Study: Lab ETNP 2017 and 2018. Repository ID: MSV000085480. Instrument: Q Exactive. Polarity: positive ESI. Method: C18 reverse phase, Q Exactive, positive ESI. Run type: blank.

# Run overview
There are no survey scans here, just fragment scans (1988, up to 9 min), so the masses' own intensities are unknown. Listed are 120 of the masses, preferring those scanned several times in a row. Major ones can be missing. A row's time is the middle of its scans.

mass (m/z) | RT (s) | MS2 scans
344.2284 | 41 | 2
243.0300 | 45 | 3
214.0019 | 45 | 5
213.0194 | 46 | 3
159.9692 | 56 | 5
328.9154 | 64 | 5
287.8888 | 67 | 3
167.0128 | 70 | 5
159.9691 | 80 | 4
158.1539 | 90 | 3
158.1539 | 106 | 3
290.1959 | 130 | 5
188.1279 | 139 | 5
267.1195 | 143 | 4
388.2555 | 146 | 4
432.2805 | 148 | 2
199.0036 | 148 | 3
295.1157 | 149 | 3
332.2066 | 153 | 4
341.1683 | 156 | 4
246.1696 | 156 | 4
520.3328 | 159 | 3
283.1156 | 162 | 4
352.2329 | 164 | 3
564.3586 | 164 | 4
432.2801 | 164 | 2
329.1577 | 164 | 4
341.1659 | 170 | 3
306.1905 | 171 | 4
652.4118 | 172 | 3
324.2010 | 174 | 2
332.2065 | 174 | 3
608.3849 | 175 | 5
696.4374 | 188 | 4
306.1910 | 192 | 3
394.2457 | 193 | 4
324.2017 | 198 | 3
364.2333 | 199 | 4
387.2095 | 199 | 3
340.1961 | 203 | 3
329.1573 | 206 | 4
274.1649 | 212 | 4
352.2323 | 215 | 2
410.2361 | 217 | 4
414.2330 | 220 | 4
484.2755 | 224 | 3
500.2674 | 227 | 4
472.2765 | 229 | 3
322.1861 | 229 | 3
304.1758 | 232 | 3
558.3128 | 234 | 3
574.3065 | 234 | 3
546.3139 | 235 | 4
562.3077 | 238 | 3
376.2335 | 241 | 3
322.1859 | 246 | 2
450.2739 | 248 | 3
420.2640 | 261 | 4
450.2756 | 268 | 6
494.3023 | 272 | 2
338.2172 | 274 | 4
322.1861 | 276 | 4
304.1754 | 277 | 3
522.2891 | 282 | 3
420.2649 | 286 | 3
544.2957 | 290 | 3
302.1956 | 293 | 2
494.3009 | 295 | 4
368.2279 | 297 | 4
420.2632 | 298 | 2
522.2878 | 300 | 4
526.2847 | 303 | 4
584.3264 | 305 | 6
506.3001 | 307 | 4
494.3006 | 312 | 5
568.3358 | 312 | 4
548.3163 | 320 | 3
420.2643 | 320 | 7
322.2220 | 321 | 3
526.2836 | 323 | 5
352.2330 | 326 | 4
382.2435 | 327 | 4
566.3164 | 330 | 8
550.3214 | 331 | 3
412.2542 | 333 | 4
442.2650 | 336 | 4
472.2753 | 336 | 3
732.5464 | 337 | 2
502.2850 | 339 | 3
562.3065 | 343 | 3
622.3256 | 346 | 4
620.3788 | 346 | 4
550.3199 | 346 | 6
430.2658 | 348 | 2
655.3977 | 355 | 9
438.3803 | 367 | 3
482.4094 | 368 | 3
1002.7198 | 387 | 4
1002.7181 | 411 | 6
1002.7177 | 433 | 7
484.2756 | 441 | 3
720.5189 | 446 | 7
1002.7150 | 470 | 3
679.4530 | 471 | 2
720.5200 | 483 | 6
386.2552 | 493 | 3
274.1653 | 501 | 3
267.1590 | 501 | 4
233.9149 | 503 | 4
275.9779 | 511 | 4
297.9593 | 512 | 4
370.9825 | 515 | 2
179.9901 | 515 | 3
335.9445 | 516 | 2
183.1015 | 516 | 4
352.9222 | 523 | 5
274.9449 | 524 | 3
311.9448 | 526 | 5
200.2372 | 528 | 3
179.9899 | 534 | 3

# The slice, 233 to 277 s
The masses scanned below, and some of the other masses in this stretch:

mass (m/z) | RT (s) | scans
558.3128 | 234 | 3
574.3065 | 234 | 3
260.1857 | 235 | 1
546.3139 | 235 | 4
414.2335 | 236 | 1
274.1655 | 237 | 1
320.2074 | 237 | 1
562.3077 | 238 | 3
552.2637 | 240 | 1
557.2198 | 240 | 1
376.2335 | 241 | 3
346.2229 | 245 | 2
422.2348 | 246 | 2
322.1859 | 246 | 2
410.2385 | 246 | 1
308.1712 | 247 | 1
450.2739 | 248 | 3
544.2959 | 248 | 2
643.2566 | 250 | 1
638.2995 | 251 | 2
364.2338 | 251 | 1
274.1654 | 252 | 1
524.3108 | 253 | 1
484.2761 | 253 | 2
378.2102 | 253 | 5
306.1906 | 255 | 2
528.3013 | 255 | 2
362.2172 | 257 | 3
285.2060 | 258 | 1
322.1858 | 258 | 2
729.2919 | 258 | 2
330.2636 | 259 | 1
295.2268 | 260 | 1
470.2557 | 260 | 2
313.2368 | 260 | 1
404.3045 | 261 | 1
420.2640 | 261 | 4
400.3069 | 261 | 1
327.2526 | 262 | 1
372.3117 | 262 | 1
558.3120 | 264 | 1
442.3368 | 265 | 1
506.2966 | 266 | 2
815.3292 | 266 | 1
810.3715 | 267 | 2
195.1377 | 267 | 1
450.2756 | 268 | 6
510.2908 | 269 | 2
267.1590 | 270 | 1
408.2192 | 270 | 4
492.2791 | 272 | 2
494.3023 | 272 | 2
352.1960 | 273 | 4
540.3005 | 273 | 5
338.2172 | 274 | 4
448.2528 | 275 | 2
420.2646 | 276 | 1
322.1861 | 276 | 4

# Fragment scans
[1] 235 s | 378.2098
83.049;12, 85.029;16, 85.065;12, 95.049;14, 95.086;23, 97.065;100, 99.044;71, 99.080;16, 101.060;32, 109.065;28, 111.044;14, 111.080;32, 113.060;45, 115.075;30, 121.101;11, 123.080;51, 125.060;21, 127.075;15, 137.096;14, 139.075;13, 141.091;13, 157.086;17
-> Ranked ion formulas (unconfirmed): C21H32NO3S+ 0.86. If right, neutral C21H31NO3S, [M+H]+. Under C21H32NO3S+: fragments: 157.086 C8H13O3+, 115.075 C6H11O2+, 113.060 C6H9O2+, 111.080 C7H11O+, 111.044 C6H7O2+, 109.065 C7H9O+, 101.060 C5H9O2+, 99.080 C6H11O+, 99.044 C5H7O2+, 97.065 C6H9O+, 95.086 C7H11+, 95.049 C6H7O+, 85.065 C5H9O+, 85.029 C4H5O2+, 83.049 C5H7O+. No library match.

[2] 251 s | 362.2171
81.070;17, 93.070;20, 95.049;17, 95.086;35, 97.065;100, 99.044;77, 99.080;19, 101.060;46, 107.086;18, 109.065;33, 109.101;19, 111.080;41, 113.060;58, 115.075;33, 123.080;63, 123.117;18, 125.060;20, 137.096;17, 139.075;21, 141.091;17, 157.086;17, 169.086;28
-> Likely formula C17H28O7 ([M+NH4]+, ion C17H32NO7+).
Assigned peaks:
  81.070 C6H9+
  93.070 C7H9+
  95.049 C6H7O+
  95.086 C7H11+
  97.065 C6H9O+
  99.044 C5H7O2+
  99.080 C6H11O+
  101.060 C5H9O2+
  107.086 C8H11+
  109.065 C7H9O+
  109.101 C8H13+
  111.080 C7H11O+
  113.060 C6H9O2+
  115.075 C6H11O2+
  157.086 C8H13O3+

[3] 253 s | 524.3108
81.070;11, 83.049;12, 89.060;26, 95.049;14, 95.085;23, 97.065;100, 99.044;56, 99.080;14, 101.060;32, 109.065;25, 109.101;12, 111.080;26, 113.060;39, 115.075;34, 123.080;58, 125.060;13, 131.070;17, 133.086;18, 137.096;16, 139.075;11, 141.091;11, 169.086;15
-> Fragments with one fitting formula: 133.086 C6H13O3+, 115.075 C6H11O2+, 113.060 C6H9O2+, 111.080 C7H11O+, 109.101 C8H13+, 109.065 C7H9O+, 101.060 C5H9O2+, 99.080 C6H11O+, 99.044 C5H7O2+, 97.065 C6H9O+, 95.085 C7H11+, 95.049 C6H7O+, 89.060 C4H9O2+, 83.049 C5H7O+, 81.070 C6H9+. Formula: undetermined. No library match.

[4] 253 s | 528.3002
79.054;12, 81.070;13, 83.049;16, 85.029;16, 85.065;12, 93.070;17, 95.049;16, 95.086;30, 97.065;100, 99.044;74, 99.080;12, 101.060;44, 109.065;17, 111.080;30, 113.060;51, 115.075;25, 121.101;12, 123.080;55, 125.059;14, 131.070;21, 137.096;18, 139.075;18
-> Fragments with one fitting formula: 115.075 C6H11O2+, 113.060 C6H9O2+, 111.080 C7H11O+, 109.065 C7H9O+, 101.060 C5H9O2+, 99.080 C6H11O+, 99.044 C5H7O2+, 97.065 C6H9O+, 95.086 C7H11+, 95.049 C6H7O+, 93.070 C7H9+, 85.065 C5H9O+, 85.029 C4H5O2+, 83.049 C5H7O+, 81.070 C6H9+, 79.054 C6H7+. Ranked ion formulas (unconfirmed): C27H46NO7S+ 0.38; C23H46NO12+ 0.12. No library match.

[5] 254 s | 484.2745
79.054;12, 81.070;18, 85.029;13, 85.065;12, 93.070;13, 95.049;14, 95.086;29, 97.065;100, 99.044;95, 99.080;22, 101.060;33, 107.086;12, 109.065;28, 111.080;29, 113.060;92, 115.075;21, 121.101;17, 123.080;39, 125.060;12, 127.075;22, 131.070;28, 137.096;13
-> Best ion formula, uncertain: C21H42NO11+.
Assigned peaks:
  79.054 C6H7+
  81.070 C6H9+
  85.029 C4H5O2+
  85.065 C5H9O+
  93.070 C7H9+
  95.049 C6H7O+
  95.086 C7H11+
  97.065 C6H9O+
  99.044 C5H7O2+
  99.080 C6H11O+
  101.060 C5H9O2+
  107.086 C8H11+
  109.065 C7H9O+
  111.080 C7H11O+
  113.060 C6H9O2+
  115.075 C6H11O2+

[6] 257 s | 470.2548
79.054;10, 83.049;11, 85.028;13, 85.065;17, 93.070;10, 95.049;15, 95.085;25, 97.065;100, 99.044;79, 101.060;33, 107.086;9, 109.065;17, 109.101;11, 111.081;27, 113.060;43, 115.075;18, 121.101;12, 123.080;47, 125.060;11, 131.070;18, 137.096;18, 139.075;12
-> Ranked ion formulas (unconfirmed): C27H36NO6+ 0.52. Under C27H36NO6+: peaks explained: 115.075 C6H11O2+, 113.060 C6H9O2+, 111.081 C7H11O+, 109.101 C8H13+, 109.065 C7H9O+, 107.086 C8H11+, 101.060 C5H9O2+, 99.044 C5H7O2+, 97.065 C6H9O+, 95.085 C7H11+, 95.049 C6H7O+, 93.070 C7H9+, 85.065 C5H9O+, 85.028 C4H5O2+, 83.049 C5H7O+, 79.054 C6H7+. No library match.

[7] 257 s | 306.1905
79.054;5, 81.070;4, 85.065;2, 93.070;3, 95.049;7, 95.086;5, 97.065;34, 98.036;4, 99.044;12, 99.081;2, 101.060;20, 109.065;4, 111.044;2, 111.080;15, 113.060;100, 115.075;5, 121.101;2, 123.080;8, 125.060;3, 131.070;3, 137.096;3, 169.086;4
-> Likely formula C14H24O6 ([M+NH4]+, ion C14H28NO6+).
Assigned peaks:
  79.054 C6H7+
  95.049 C6H7O+
  95.086 C7H11+
  97.065 C6H9O+
  99.044 C5H7O2+
  101.060 C5H9O2+
  109.065 C7H9O+
  111.080 C7H11O+
  113.060 C6H9O2+
  115.075 C6H11O2+

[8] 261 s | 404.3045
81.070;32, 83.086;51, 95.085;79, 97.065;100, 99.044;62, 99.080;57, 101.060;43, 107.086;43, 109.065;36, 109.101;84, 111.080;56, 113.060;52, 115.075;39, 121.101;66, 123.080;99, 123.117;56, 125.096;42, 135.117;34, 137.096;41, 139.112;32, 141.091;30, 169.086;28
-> Fragments with one fitting formula: 139.112 C9H15O+, 135.117 C10H15+, 115.075 C6H11O2+, 113.060 C6H9O2+, 111.080 C7H11O+, 109.101 C8H13+, 109.065 C7H9O+, 107.086 C8H11+, 101.060 C5H9O2+, 99.080 C6H11O+, 99.044 C5H7O2+, 97.065 C6H9O+, 95.085 C7H11+, 83.086 C6H11+, 81.070 C6H9+. Formula: undetermined. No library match.

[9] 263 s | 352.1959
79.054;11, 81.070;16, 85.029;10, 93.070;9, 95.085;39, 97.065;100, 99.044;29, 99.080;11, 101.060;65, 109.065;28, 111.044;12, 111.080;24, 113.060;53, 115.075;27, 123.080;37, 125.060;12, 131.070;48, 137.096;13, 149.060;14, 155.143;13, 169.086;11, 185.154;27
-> Likely formula C15H26O8 ([M+NH4]+, ion C15H30NO8+).
Assigned peaks:
  79.054 C6H7+
  81.070 C6H9+
  85.029 C4H5O2+
  93.070 C7H9+
  95.085 C7H11+
  97.065 C6H9O+
  99.044 C5H7O2+
  99.080 C6H11O+
  101.060 C5H9O2+
  109.065 C7H9O+
  111.044 C6H7O2+
  111.080 C7H11O+
  113.060 C6H9O2+
  115.075 C6H11O2+
  149.060 C9H9O2+
  155.143 C10H19O+
  185.154 C11H21O2+

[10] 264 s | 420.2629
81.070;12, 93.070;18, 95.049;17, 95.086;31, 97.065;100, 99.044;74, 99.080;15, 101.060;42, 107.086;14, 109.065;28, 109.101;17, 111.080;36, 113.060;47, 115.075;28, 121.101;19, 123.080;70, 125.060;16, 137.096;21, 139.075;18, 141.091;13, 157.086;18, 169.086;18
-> Fragments with one fitting formula: 157.086 C8H13O3+, 115.075 C6H11O2+, 113.060 C6H9O2+, 111.080 C7H11O+, 109.101 C8H13+, 109.065 C7H9O+, 107.086 C8H11+, 101.060 C5H9O2+, 99.080 C6H11O+, 99.044 C5H7O2+, 97.065 C6H9O+, 95.086 C7H11+, 95.049 C6H7O+, 93.070 C7H9+, 81.070 C6H9+. Formula: undetermined. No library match.

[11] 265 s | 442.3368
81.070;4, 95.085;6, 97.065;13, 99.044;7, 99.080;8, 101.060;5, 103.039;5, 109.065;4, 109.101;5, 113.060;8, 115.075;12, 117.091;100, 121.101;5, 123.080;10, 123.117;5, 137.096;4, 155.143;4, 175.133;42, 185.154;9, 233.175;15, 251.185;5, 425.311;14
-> [M+NH4]+ of C21H44O8; probably PPG (7), CC(O)COC(C)COC(C)COC(C)COC(C)COC(C)COC(C)CO or a near isomer.
Assigned peaks:
  81.070 C6H9+
  95.085 C7H11+
  97.065 C6H9O+
  99.044 C5H7O2+
  99.080 C6H11O+
  101.060 C5H9O2+
  103.039 C4H7O3+
  109.065 C7H9O+
  109.101 C8H13+
  113.060 C6H9O2+
  115.075 C6H11O2+
  117.091 C6H13O2+
  155.143 C10H19O+
  175.133 C9H19O3+
  185.154 C11H21O2+
  233.175 C12H25O4+
  251.185 C12H27O5+
  425.311 C21H45O8+ (loss of NH3)
Structure candidates for C21H44O8 [M+NH4]+, most likely first:
  PPG (7), CC(O)COC(C)COC(C)COC(C)COC(C)COC(C)COC(C)CO (0.42)
  OCCCOCCCOCCCOCCCOCCCOCCCOCCCO (0.10)
  CC(O)COCC(C)OCC(C)OCC(C)OCC(C)OCC(C)OCC(C)O (0.07)
  other (0.41)

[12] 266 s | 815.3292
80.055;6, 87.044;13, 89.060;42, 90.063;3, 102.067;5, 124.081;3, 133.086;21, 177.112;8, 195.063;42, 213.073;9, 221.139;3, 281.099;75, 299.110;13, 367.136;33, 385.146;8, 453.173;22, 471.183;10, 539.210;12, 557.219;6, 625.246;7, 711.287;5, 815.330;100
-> Tentatively CC(O)CC(=O)OC(C)CC(=O)OC(C)CC(=O)OC(C)CC(=O)OC(C)CC(=O)OC(C)CC(=O)OC(C)CC(=O)OC(C)CC(=O)OC(C)CC(=O)O or a related isomer (C36H56O19, [M+Na]+).
Assigned peaks:
  87.044 C4H7O2+
  89.060 C4H9O2+
  133.086 C6H13O3+
  177.112 C8H17O4+
  195.063 C8H12NaO4+
  213.073 C8H14NaO5+
  221.139 C10H21O5+
  281.099 C12H18NaO6+
  299.110 C12H20NaO7+
  367.136 C16H24NaO8+
  385.146 C16H26NaO9+
  453.173 C20H30NaO10+
  471.183 C20H32NaO11+
  539.210 C24H36NaO12+
  557.219 C24H38NaO13+
  711.287 C34H47O16+
  815.330 precursor
Structure candidates for C36H56O19 [M+Na]+, most likely first:
  CC(O)CC(=O)OC(C)CC(=O)OC(C)CC(=O)OC(C)CC(=O)OC(C)CC(=O)OC(C)CC(=O)OC(C)CC(=O)OC(C)CC(=O)OC(C)CC(=O)O (0.44)
  other (0.56)

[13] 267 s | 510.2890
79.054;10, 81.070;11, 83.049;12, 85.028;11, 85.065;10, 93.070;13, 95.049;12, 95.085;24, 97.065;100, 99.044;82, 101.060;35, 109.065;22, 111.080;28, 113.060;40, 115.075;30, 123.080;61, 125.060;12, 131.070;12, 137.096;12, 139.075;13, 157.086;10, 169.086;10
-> Ranked ion formulas (unconfirmed): C27H44NO6S+ 0.84. Under C27H44NO6S+: peaks explained: 157.086 C8H13O3+, 115.075 C6H11O2+, 113.060 C6H9O2+, 111.080 C7H11O+, 109.065 C7H9O+, 101.060 C5H9O2+, 99.044 C5H7O2+, 97.065 C6H9O+, 95.085 C7H11+, 95.049 C6H7O+, 93.070 C7H9+, 85.065 C5H9O+, 85.028 C4H5O2+, 83.049 C5H7O+, 81.070 C6H9+, 79.054 C6H7+. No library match.

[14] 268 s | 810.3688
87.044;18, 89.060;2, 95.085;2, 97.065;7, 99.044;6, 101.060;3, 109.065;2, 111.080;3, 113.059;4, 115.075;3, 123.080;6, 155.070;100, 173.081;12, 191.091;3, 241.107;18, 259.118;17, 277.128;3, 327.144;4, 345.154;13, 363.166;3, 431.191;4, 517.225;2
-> Elutes with scan 12, and together they fit one molecule, C36H56O19, as [M+Na]+ there and [M+NH4]+ here. Without that clue: Fragments with one fitting formula: 155.070 C8H11O3+, 99.044 C5H7O2+, 97.065 C6H9O+, 87.044 C4H7O2+. Formula: undetermined. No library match.

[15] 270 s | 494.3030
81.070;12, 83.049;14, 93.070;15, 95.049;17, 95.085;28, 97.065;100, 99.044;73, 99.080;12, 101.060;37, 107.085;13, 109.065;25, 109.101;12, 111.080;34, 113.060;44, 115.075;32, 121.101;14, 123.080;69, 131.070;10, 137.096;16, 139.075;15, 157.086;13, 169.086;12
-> Fragments with one fitting formula: 157.086 C8H13O3+, 115.075 C6H11O2+, 113.060 C6H9O2+, 111.080 C7H11O+, 109.101 C8H13+, 109.065 C7H9O+, 107.085 C8H11+, 101.060 C5H9O2+, 99.080 C6H11O+, 99.044 C5H7O2+, 97.065 C6H9O+, 95.085 C7H11+, 95.049 C6H7O+, 93.070 C7H9+, 83.049 C5H7O+, 81.070 C6H9+. Ranked ion formulas (unconfirmed): C27H45NO5P+ 0.34. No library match.

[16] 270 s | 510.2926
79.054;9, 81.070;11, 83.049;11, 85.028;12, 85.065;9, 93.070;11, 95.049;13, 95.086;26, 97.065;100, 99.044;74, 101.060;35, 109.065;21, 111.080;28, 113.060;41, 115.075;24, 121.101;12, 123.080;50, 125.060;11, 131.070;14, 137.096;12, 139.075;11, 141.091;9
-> Fragments with one fitting formula: 115.075 C6H11O2+, 113.060 C6H9O2+, 111.080 C7H11O+, 109.065 C7H9O+, 101.060 C5H9O2+, 99.044 C5H7O2+, 97.065 C6H9O+, 95.086 C7H11+, 95.049 C6H7O+, 93.070 C7H9+, 85.065 C5H9O+, 85.028 C4H5O2+, 83.049 C5H7O+, 81.070 C6H9+, 79.054 C6H7+. Formula: undetermined. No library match.

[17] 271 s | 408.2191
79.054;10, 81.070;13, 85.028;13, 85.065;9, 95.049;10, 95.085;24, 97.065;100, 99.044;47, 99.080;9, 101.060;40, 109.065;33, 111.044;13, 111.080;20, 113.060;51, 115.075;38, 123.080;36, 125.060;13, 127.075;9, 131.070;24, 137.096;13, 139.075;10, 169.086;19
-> Fragments with one fitting formula: 115.075 C6H11O2+, 113.060 C6H9O2+, 111.080 C7H11O+, 111.044 C6H7O2+, 109.065 C7H9O+, 101.060 C5H9O2+, 99.080 C6H11O+, 99.044 C5H7O2+, 97.065 C6H9O+, 95.085 C7H11+, 95.049 C6H7O+, 85.065 C5H9O+, 85.028 C4H5O2+, 81.070 C6H9+, 79.054 C6H7+. Ranked ion formulas (unconfirmed): C22H34NO4S+ 0.35. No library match.

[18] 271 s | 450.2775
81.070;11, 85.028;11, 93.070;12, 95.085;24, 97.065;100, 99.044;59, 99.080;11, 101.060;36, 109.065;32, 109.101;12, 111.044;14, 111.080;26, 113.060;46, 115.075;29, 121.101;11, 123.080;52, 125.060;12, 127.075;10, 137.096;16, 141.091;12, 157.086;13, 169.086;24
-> Fragments with one fitting formula: 157.086 C8H13O3+, 115.075 C6H11O2+, 113.060 C6H9O2+, 111.080 C7H11O+, 111.044 C6H7O2+, 109.101 C8H13+, 109.065 C7H9O+, 101.060 C5H9O2+, 99.080 C6H11O+, 99.044 C5H7O2+, 97.065 C6H9O+, 95.085 C7H11+, 93.070 C7H9+, 85.028 C4H5O2+, 81.070 C6H9+. Ranked ion formulas (unconfirmed): C25H41NO4P+ 0.09. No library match.

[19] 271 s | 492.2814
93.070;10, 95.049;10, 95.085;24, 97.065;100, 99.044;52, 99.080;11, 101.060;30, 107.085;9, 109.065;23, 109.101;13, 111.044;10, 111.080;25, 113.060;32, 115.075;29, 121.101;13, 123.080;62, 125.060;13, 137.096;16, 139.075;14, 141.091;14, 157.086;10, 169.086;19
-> Ranked ion formulas (unconfirmed): C23H42NO10+ 0.53; C24H46NO5S2+ 0.12. If right, neutral C23H38O10, [M+NH4]+. Under C23H42NO10+: fragment formulas: 157.086 C8H13O3+, 115.075 C6H11O2+, 113.060 C6H9O2+, 111.080 C7H11O+, 111.044 C6H7O2+, 109.101 C8H13+, 109.065 C7H9O+, 107.085 C8H11+, 101.060 C5H9O2+, 99.080 C6H11O+, 99.044 C5H7O2+, 97.065 C6H9O+, 95.085 C7H11+, 95.049 C6H7O+, 93.070 C7H9+. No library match.

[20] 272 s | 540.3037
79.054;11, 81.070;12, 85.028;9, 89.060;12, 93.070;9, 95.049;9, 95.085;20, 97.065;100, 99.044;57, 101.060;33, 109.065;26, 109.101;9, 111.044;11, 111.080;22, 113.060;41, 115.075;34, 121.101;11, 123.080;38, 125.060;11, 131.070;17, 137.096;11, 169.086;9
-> Fragments with one fitting formula: 115.075 C6H11O2+, 113.060 C6H9O2+, 111.080 C7H11O+, 111.044 C6H7O2+, 109.101 C8H13+, 109.065 C7H9O+, 101.060 C5H9O2+, 99.044 C5H7O2+, 97.065 C6H9O+, 95.085 C7H11+, 95.049 C6H7O+, 93.070 C7H9+, 89.060 C4H9O2+, 85.028 C4H5O2+, 81.070 C6H9+, 79.054 C6H7+. Ranked ion formulas (unconfirmed): C24H46NO12+ 0.21. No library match.

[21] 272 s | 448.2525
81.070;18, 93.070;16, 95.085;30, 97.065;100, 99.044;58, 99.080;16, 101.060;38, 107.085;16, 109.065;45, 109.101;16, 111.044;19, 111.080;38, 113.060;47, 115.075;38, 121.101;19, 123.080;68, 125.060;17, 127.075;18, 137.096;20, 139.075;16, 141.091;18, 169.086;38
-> Best ion formula, uncertain: C21H38NO9+. This ion alone may not settle the call.
Assigned peaks:
  81.070 C6H9+
  93.070 C7H9+
  95.085 C7H11+
  97.065 C6H9O+
  99.044 C5H7O2+
  99.080 C6H11O+
  101.060 C5H9O2+
  107.085 C8H11+
  109.065 C7H9O+
  109.101 C8H13+
  111.044 C6H7O2+
  111.080 C7H11O+
  113.060 C6H9O2+
  115.075 C6H11O2+

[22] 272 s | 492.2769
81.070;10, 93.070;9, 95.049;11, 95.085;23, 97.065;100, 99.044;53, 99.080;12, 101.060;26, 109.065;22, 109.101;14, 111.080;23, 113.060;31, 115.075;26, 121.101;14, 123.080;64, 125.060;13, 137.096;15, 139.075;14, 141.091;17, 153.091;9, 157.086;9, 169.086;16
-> Ranked ion formulas (unconfirmed): C27H42NO5S+ 0.54. Under C27H42NO5S+: assigned ions: 157.086 C8H13O3+, 115.075 C6H11O2+, 113.060 C6H9O2+, 111.080 C7H11O+, 109.101 C8H13+, 109.065 C7H9O+, 101.060 C5H9O2+, 99.080 C6H11O+, 99.044 C5H7O2+, 97.065 C6H9O+, 95.085 C7H11+, 95.049 C6H7O+, 93.070 C7H9+, 81.070 C6H9+. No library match.

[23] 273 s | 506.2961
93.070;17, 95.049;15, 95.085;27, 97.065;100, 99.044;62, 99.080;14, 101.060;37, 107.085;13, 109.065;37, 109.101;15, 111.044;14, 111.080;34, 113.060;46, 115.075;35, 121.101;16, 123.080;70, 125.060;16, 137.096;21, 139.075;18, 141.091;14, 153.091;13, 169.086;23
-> Best ion formula, uncertain: C24H44NO10+. This spectrum alone may not be enough to confirm it.
Assigned peaks:
  93.070 C7H9+
  95.049 C6H7O+
  95.085 C7H11+
  97.065 C6H9O+
  99.044 C5H7O2+
  99.080 C6H11O+
  101.060 C5H9O2+
  107.085 C8H11+
  109.065 C7H9O+
  109.101 C8H13+
  111.044 C6H7O2+
  111.080 C7H11O+
  113.060 C6H9O2+
  115.075 C6H11O2+

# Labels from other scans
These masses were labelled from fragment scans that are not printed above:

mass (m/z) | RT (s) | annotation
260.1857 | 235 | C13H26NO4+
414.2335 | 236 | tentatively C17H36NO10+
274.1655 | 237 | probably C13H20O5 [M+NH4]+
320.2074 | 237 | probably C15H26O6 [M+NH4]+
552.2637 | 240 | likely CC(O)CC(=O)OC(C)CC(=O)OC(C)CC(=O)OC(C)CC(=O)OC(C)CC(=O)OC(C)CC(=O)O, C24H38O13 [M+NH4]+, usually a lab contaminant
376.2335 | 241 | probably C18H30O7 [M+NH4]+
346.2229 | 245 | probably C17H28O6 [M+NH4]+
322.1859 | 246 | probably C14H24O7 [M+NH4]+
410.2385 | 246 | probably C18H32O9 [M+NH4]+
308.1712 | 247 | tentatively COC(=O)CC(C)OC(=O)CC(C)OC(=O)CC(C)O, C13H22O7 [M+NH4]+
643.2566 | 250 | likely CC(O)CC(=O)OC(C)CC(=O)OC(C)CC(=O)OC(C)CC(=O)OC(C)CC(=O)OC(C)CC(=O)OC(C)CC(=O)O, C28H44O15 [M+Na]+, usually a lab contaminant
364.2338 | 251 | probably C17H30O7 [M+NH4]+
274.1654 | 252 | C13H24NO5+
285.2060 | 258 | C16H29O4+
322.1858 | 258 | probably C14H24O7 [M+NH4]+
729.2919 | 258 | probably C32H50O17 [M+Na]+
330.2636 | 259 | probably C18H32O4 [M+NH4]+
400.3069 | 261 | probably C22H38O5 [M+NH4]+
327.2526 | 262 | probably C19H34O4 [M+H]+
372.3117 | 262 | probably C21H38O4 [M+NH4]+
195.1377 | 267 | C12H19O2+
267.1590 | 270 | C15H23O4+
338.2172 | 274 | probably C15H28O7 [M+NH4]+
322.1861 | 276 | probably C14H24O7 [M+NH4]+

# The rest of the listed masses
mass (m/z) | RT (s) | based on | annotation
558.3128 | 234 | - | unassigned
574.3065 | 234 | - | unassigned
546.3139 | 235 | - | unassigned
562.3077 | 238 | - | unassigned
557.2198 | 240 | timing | probably [M+Na]+ of the molecule that gives 552.2637 (C24H38O13), usually a lab contaminant
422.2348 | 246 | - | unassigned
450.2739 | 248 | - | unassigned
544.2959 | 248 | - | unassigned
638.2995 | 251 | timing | probably [M+NH4]+ of the molecule that gives 643.2566 (C28H44O15), usually a lab contaminant
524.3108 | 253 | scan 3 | unassigned
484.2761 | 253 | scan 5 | tentatively C21H42NO11+
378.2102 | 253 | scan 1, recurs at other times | unassigned (perhaps background, or a peak's tail)
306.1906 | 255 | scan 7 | probably C14H24O6 [M+NH4]+
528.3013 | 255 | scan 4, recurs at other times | unassigned (perhaps background, or a peak's tail)
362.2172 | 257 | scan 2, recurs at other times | probably C17H28O7 [M+NH4]+ (perhaps background, or a peak's tail)
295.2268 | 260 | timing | probably [M+H-H2O]+ of the molecule that gives 330.2636 (C18H32O4)
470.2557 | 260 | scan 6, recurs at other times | unassigned (perhaps background, or a peak's tail)
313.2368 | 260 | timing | probably [M+H]+ of the molecule that gives 330.2636 (C18H32O4)
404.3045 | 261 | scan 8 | unassigned
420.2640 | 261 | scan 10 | unassigned
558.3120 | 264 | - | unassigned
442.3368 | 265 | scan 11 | likely PPG (7) or an isomer, C21H44O8 [M+NH4]+, usually a lab contaminant
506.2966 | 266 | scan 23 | tentatively C24H44NO10+
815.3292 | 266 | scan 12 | tentatively CC(O)CC(=O)OC(C)CC(=O)OC(C)CC(=O)OC(C)CC(=O)OC(C)CC(=O)OC(C)CC(=O)OC(C)CC(=O)OC(C)CC(=O)OC(C)CC(=O)O or an isomer, C36H56O19 [M+Na]+, usually a lab contaminant
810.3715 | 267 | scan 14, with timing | probably [M+NH4]+ of the molecule that gives 815.3292 (C36H56O19), usually a lab contaminant
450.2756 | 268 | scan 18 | unassigned
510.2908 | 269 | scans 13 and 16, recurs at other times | unassigned (perhaps background, or a peak's tail)
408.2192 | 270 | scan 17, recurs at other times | unassigned (perhaps background, or a peak's tail)
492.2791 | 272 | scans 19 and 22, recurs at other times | unassigned (perhaps background, or a peak's tail)
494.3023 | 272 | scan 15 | unassigned
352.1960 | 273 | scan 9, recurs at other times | probably C15H26O8 [M+NH4]+ (perhaps background, or a peak's tail)
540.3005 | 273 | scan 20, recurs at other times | unassigned (perhaps background, or a peak's tail)
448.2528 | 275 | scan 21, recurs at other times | tentatively C21H38NO9+ (perhaps background, or a peak's tail)
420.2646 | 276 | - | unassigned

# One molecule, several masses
- At 240 s, 2 masses probably come from one molecule, likely CC(O)CC(=O)OC(C)CC(=O)OC(C)CC(=O)OC(C)CC(=O)OC(C)CC(=O)OC(C)CC(=O)O (C24H38O13), usually a lab contaminant: 552.2637 [M+NH4]+ and 557.2198 [M+Na]+.
- At 250 s, 2 masses probably come from one molecule, likely CC(O)CC(=O)OC(C)CC(=O)OC(C)CC(=O)OC(C)CC(=O)OC(C)CC(=O)OC(C)CC(=O)OC(C)CC(=O)O (C28H44O15), usually a lab contaminant: 643.2566 [M+Na]+ and 638.2995 [M+NH4]+.
- At 259 s, 3 masses probably come from one molecule, C18H32O4: 330.2636 [M+NH4]+, 313.2368 [M+H]+ and 295.2268 [M+H-H2O]+.
- At 266 s, 2 masses probably come from one molecule, tentatively CC(O)CC(=O)OC(C)CC(=O)OC(C)CC(=O)OC(C)CC(=O)OC(C)CC(=O)OC(C)CC(=O)OC(C)CC(=O)OC(C)CC(=O)OC(C)CC(=O)O or an isomer (C36H56O19), usually a lab contaminant: 815.3292 [M+Na]+ and 810.3715 [M+NH4]+.